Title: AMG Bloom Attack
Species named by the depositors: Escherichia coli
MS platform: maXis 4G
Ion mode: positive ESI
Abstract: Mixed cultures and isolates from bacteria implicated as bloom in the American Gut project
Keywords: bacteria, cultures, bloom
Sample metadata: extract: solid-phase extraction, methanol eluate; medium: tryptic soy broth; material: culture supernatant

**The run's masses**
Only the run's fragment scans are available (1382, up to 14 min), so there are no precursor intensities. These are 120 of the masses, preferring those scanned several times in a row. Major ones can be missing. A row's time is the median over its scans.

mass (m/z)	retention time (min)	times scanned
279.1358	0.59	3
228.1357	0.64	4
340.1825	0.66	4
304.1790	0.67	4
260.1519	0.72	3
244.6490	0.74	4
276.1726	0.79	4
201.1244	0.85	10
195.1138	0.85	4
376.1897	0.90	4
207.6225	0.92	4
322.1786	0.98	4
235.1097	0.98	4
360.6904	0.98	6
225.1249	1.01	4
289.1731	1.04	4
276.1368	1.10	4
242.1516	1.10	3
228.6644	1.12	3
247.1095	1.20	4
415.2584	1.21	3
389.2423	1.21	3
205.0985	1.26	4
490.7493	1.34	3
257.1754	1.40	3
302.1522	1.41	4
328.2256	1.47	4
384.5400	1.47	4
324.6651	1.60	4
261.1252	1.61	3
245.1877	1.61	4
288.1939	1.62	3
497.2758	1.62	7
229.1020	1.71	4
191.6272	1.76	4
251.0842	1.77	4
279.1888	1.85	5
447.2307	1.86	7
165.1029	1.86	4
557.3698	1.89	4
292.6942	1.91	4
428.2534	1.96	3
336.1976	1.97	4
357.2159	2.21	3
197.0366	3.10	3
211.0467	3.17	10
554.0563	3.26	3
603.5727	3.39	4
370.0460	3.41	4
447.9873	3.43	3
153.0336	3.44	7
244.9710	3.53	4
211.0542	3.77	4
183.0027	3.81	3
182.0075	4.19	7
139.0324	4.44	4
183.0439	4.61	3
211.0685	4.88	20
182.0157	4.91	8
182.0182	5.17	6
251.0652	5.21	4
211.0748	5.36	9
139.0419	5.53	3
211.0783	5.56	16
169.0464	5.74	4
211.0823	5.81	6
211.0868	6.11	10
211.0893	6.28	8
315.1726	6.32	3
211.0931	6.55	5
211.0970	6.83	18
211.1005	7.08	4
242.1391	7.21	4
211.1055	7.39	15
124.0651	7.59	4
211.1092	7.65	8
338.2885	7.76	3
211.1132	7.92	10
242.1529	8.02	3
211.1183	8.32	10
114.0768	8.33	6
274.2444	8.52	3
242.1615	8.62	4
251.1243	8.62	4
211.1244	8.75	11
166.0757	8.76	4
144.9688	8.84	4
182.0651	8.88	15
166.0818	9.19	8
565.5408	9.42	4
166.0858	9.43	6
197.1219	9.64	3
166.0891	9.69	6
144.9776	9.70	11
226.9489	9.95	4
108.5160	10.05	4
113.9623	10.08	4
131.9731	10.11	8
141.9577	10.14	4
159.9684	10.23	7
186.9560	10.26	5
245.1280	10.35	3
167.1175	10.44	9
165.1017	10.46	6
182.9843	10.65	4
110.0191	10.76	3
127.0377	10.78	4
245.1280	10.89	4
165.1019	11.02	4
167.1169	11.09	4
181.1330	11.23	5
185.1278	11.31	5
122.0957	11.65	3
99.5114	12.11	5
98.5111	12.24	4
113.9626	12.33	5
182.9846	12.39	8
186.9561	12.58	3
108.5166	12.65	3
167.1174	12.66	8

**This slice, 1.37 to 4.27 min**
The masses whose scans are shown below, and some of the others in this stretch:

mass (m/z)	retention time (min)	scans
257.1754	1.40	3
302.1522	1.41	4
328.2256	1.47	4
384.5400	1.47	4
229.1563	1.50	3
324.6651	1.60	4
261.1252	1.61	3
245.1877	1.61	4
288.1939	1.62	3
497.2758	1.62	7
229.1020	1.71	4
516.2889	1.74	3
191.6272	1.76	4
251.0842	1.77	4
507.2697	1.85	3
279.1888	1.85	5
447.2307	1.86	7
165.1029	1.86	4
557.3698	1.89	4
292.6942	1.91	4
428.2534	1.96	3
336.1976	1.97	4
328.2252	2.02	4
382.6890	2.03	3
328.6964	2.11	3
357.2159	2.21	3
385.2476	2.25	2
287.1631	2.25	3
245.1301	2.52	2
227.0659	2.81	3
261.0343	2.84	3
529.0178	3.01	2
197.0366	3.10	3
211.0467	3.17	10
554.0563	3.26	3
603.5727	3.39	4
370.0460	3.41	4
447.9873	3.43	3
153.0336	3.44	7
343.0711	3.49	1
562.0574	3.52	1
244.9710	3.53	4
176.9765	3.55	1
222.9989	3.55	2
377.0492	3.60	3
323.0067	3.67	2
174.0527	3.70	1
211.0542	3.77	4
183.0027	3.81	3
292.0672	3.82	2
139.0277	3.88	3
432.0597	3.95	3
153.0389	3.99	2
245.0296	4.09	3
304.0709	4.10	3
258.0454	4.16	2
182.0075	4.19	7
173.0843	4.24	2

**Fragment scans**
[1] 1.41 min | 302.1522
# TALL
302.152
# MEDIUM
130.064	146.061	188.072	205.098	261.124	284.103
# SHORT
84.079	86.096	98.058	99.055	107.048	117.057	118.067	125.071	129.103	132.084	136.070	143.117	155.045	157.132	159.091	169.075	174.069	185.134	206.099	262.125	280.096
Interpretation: Composition C16H20N3O3+; not identified further.
Annotated peaks:
  86.096 = C5H12N+
  98.058 = C5H8NO+
  99.055 = C4H7N2O+
  107.048 = C7H7O+ (C9H13N3O2 lost)
  125.071 = C6H9N2O+ (C10H11NO2 lost)
  129.103 = C6H13N2O+ (C10H7NO2 lost)
  130.064 = C9H8N+ (C7H12N2O3 lost)
  136.070 = C3H10N3O3+ (C13H10 lost)
  143.117 = C7H15N2O+ (C9H5NO2 lost)
  146.061 = C9H8NO+ (C7H12N2O2 lost)
  155.045 = C6H7N2O3+ (C10H13N lost)
  159.091 = C10H11N2+ (C6H9NO3 lost)
  169.075 = C11H9N2+ (C5H11NO3 lost)
  188.072 = C11H10NO2+ (C5H10N2O lost)
  205.098 = C11H13N2O2+ (C5H7NO lost)
  261.124 = C14H17N2O3+ (C2H3N lost)
  302.152 = precursor

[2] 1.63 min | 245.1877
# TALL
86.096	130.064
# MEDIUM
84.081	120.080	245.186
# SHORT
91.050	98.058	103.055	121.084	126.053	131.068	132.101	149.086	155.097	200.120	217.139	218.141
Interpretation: C12H25N2O3+; most likely C12H24N2O3 as [M+H]+. No structure assigned. Likely class: Carboxylic acids and derivatives.
Annotated peaks:
  84.081 = C5H10N+ (C7H15NO3 lost)
  86.096 = C5H12N+ (C7H13NO3 lost)
  120.080 = C8H10N+
  130.064 = C9H8N+
  132.101 = C6H14NO2+ (C6H11NO lost)
  245.186 = precursor

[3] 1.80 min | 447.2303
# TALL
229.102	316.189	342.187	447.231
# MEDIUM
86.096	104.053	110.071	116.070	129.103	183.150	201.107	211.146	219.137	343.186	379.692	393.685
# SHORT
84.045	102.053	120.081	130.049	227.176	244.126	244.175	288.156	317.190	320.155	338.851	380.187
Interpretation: C19H35N4O6S+; most likely C19H34N4O6S as [M+H]+. No structure assigned.
Annotated peaks:
  84.045 = C4H6NO+
  86.096 = C5H12N+
  104.053 = C4H10NS+
  110.071 = C5H8N3+
  116.070 = C5H10NO2+
  120.081 = C8H10N+
  129.103 = C6H13N2O+
  130.049 = C5H8NO3+
  183.150 = C10H19N2O+
  201.107 = C9H17N2OS+
  211.146 = C16H19+
  219.137 = C14H19O2+
  244.175 = C13H26NOS+
  447.231 = precursor
Ranked candidates for C19H34N4O6S [M+H]+:
  CSCCC(N)C(=O)N1CCCC1C(=O)NC(CC(C)C)C(=O)NC(CO)C(=O)O (in silico): 8%
  CCC(C)C(NC(=O)C1CCCN1C(=O)C(N)CCSC)C(=O)NC(CO)C(=O)O (in silico): 7%
  other: 85%

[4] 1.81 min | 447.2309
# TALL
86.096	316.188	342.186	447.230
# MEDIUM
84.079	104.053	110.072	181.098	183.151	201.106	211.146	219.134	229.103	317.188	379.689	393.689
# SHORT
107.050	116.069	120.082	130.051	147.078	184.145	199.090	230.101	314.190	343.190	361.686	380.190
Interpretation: C19H35N4O6S+; most likely C19H34N4O6S as [M+H]+. No structure assigned.
Annotated peaks:
  86.096 = C5H12N+
  104.053 = C4H10NS+
  120.082 = C8H10N+
  130.051 = C5H8NO3+
  181.098 = C9H13N2O2+
  184.145 = C9H18N3O+
  199.090 = C9H15N2OS+
  201.106 = C9H17N2OS+
  219.134 = C9H19N2O4+
  314.190 = C15H28N3O2S+ (C4H7NO4 lost)
  342.186 = C16H28N3O3S+ (C3H7NO3 lost)
Ranked candidates for C19H34N4O6S [M+H]+:
  CSCCC(N)C(=O)N1CCCC1C(=O)NC(CC(C)C)C(=O)NC(CO)C(=O)O (in silico): 8%
  CCC(C)C(NC(=O)C1CCCN1C(=O)C(N)CCSC)C(=O)NC(CO)C(=O)O (in silico): 7%
  other: 85%

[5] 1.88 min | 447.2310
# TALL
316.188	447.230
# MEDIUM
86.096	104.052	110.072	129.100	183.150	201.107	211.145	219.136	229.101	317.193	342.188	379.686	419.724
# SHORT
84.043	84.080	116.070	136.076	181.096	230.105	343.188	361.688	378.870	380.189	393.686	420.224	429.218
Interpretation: C19H35N4O6S+; most likely C19H34N4O6S as [M+H]+. No structure assigned.
Annotated peaks:
  84.043 = C4H6NO+
  84.080 = C5H10N+
  86.096 = C5H12N+
  104.052 = C4H10NS+
  110.072 = C5H8N3+
  116.070 = C5H10NO2+
  129.100 = C6H13N2O+
  136.076 = C8H10NO+
  181.096 = C9H13N2O2+
  183.150 = C10H19N2O+
  201.107 = C9H17N2OS+
  211.145 = C11H19N2O2+
  342.188 = C17H28NO6+ (C2H7N3S lost)
  429.218 = C19H33N4O5S+ (H2O lost)
  447.230 = precursor
Ranked candidates for C19H34N4O6S [M+H]+:
  CSCCC(N)C(=O)N1CCCC1C(=O)NC(CC(C)C)C(=O)NC(CO)C(=O)O (in silico): 8%
  CCC(C)C(NC(=O)C1CCCN1C(=O)C(N)CCSC)C(=O)NC(CO)C(=O)O (in silico): 7%
  other: 85%

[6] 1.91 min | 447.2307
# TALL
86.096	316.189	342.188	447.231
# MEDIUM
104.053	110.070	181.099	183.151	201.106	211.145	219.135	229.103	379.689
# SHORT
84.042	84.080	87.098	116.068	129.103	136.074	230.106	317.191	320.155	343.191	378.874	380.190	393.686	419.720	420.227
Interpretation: C19H35N4O6S+; most likely C19H34N4O6S as [M+H]+. No structure assigned.
Annotated peaks:
  84.080 = C5H10N+
  86.096 = C5H12N+
  104.053 = C4H10NS+
  110.070 = C5H8N3+
  129.103 = C6H13N2O+
  183.151 = C10H19N2O+
  201.106 = C9H17N2OS+
  211.145 = C11H19N2O2+
  342.188 = C17H28NO6+ (C2H7N3S lost)
  447.231 = precursor
Ranked candidates for C19H34N4O6S [M+H]+:
  CSCCC(N)C(=O)N1CCCC1C(=O)NC(CC(C)C)C(=O)NC(CO)C(=O)O (in silico): 8%
  CCC(C)C(NC(=O)C1CCCN1C(=O)C(N)CCSC)C(=O)NC(CO)C(=O)O (in silico): 7%
  other: 85%

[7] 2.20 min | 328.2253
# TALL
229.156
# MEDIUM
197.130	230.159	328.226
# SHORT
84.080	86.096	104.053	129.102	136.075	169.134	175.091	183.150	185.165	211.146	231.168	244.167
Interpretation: C16H30N3O4+; most likely C16H29N3O4 as [M+H]+. No structure assigned.
Annotated peaks:
  86.096 = C5H12N+
  169.134 = C9H17N2O+ (C7H13NO3 lost)
  197.130 = C10H17N2O2+ (C6H13NO2 lost)
  328.226 = precursor
Ranked candidates for C16H29N3O4 [M+H]+:
  Diprotin B, CC(C)CC(NC(=O)C1CCCN1C(=O)C(N)C(C)C)C(=O)O: 50%
  CCC(C)C(NC(=O)C1CCCN1C(=O)C(N)C(C)C)C(=O)O: 31%
  other: 19%

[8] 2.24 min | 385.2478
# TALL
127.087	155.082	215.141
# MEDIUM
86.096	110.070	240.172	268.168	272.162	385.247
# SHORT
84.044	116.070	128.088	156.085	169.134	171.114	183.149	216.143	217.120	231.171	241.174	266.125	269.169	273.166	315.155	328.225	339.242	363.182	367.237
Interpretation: C18H33N4O5+; most likely C18H32N4O5 as [M+H]+. No structure assigned.
Annotated peaks:
  84.044 = C4H6NO+
  86.096 = C5H12N+
  110.070 = C5H8N3+
  127.087 = C6H11N2O+
  155.082 = C7H11N2O2+
  171.114 = C8H15N2O2+
  183.149 = C10H19N2O+
  328.225 = C16H30N3O4+ (C2H3NO lost)
  385.247 = precursor

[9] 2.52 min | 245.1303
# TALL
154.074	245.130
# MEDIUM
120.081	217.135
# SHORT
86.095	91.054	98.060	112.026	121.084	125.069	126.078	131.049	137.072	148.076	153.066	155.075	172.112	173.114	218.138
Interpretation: Composition C14H17N2O2+; not identified further.
Annotated peaks:
  98.060 = C5H8NO+ (C9H9NO lost)
  120.081 = C8H10N+ (C6H7NO2 lost)
  131.049 = C9H7O+ (C5H10N2O lost)
  153.066 = C7H9N2O2+ (C7H8 lost)
  172.112 = C12H14N+ (C2H3NO2 lost)
  217.135 = C13H17N2O+ (CO lost)
  245.130 = precursor

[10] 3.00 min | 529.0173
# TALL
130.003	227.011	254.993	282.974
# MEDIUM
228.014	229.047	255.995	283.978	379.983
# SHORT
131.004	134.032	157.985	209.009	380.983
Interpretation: Ranked ion formulas (unconfirmed): C23H14O13P+, score 0.12.

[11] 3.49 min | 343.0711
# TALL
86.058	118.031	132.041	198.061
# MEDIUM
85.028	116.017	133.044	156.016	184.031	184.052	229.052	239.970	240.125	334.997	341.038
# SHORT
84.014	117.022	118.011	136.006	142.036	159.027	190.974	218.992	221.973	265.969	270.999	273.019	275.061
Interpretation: Ranked ion formulas (unconfirmed): C12H15N4O6S+, score 0.19.

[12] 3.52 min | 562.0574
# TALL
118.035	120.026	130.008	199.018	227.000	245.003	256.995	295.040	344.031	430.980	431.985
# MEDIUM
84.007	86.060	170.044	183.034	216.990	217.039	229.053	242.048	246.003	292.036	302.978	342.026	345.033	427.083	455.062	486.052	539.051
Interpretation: Fragments with one fitting formula: 86.060 C4H8NO+, 84.007 C3H2NO2+.

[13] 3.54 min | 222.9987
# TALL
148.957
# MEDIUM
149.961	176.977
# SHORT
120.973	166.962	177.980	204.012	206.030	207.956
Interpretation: Reads as inorganic or metal-containing ion.

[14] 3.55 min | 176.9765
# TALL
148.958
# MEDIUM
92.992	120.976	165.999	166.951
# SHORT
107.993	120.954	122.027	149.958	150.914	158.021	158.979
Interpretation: Reads as inorganic or metal-containing ion.

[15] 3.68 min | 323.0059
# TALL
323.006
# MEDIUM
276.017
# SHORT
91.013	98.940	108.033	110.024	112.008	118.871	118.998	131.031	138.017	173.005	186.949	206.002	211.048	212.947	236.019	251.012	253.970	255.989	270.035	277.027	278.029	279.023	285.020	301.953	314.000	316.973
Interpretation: Ranked ion formulas (unconfirmed): C7H13N2NaO7PS+, score 0.08.

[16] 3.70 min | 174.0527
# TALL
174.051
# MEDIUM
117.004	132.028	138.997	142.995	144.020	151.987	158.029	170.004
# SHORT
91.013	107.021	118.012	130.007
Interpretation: Tentative composition C8H9NNaO2+. This ion alone may not settle the call. Much of the strong signal is not assigned to this ion.

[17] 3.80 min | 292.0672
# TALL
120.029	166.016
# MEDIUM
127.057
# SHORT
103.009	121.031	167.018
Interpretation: Ranked ion formulas (unconfirmed): C11H18NO4S2+, score 0.51. If right, neutral C11H17NO4S2, [M+H]+. If C11H18NO4S2+: peaks explained: 166.016 C4H8NO4S+, 127.057 C7H11S+, 120.029 C3H6NO4+.

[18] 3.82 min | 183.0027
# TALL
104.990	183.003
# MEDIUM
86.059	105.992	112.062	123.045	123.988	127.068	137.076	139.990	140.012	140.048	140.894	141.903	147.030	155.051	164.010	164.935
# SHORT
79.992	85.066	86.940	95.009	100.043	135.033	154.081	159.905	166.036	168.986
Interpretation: Reads as inorganic or metal-containing ion. A better scan would help confirm this.

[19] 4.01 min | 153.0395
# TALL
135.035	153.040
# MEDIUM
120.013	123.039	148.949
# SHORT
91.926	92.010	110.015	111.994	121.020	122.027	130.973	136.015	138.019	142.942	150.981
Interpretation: Tentative composition C5H5N4O2+. A better scan would help confirm this.

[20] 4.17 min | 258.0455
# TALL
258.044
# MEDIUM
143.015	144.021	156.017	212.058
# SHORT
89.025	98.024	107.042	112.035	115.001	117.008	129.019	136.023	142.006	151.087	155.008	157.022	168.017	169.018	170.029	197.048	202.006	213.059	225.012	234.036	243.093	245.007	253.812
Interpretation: Fragments with one fitting formula: 98.024 C4H4NO2+.

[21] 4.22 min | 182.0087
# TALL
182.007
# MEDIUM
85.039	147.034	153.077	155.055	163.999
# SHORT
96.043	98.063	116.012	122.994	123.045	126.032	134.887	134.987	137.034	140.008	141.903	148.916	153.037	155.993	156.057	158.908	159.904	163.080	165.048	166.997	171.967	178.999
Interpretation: Losses from the precursor: H2O to 163.999.

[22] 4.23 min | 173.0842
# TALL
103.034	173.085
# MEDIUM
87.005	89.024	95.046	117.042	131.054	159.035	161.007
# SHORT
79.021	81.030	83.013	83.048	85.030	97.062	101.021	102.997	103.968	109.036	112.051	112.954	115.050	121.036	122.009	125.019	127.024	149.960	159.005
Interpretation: No annotation.

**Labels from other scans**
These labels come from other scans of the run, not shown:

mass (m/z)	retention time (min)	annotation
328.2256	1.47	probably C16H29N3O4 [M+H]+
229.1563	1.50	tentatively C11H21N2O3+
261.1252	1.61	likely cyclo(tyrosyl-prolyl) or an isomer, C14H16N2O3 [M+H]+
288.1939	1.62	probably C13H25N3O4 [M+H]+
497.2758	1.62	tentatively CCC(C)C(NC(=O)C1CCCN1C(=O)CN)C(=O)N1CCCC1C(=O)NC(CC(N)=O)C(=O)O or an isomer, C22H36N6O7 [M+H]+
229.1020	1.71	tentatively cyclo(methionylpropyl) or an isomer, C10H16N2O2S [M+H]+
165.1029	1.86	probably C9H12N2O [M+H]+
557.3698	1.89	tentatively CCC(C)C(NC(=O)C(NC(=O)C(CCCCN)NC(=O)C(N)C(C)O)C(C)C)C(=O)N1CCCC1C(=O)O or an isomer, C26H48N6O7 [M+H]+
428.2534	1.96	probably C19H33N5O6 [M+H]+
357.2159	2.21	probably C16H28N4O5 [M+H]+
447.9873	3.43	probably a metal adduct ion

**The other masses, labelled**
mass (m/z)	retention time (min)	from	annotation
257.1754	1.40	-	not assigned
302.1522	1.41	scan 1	C16H20N3O3+
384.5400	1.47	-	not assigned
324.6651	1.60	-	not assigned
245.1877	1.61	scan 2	probably C12H24N2O3 [M+H]+
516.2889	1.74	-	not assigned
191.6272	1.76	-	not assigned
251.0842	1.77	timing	probably [M+Na]+ of the molecule that gives 229.1020 (tentatively cyclo(methionylpropyl) or an isomer)
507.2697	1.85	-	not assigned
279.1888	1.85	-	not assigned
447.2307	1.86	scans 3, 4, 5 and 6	probably C19H34N4O6S [M+H]+
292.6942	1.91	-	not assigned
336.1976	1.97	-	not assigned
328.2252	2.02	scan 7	probably C16H29N3O4 [M+H]+
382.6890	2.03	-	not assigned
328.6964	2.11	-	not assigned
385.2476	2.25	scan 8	probably C18H32N4O5 [M+H]+
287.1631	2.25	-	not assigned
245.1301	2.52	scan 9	C14H17N2O2+
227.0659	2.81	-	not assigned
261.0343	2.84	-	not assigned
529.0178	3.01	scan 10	not assigned
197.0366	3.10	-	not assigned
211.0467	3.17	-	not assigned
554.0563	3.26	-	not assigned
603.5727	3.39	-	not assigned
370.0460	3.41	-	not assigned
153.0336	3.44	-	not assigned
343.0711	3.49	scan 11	not assigned
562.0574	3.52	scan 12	not assigned
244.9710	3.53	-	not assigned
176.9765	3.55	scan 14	probably an inorganic or metal-containing ion
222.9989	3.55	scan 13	probably an inorganic or metal-containing ion
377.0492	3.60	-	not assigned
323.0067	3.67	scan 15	not assigned
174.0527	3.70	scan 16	tentatively C8H9NNaO2+ (the spectrum may be mixed)
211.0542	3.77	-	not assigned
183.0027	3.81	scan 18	probably an inorganic or metal-containing ion
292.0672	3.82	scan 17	not assigned
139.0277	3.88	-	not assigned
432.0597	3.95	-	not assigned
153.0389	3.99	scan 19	tentatively C5H5N4O2+
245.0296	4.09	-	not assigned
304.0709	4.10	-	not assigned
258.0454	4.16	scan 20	not assigned
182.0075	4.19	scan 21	not assigned
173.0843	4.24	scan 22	not assigned

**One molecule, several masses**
- At 1.71 min, 2 masses probably come from one molecule, tentatively cyclo(methionylpropyl) or an isomer (C10H16N2O2S): 229.1020 [M+H]+ and 251.0842 [M+Na]+.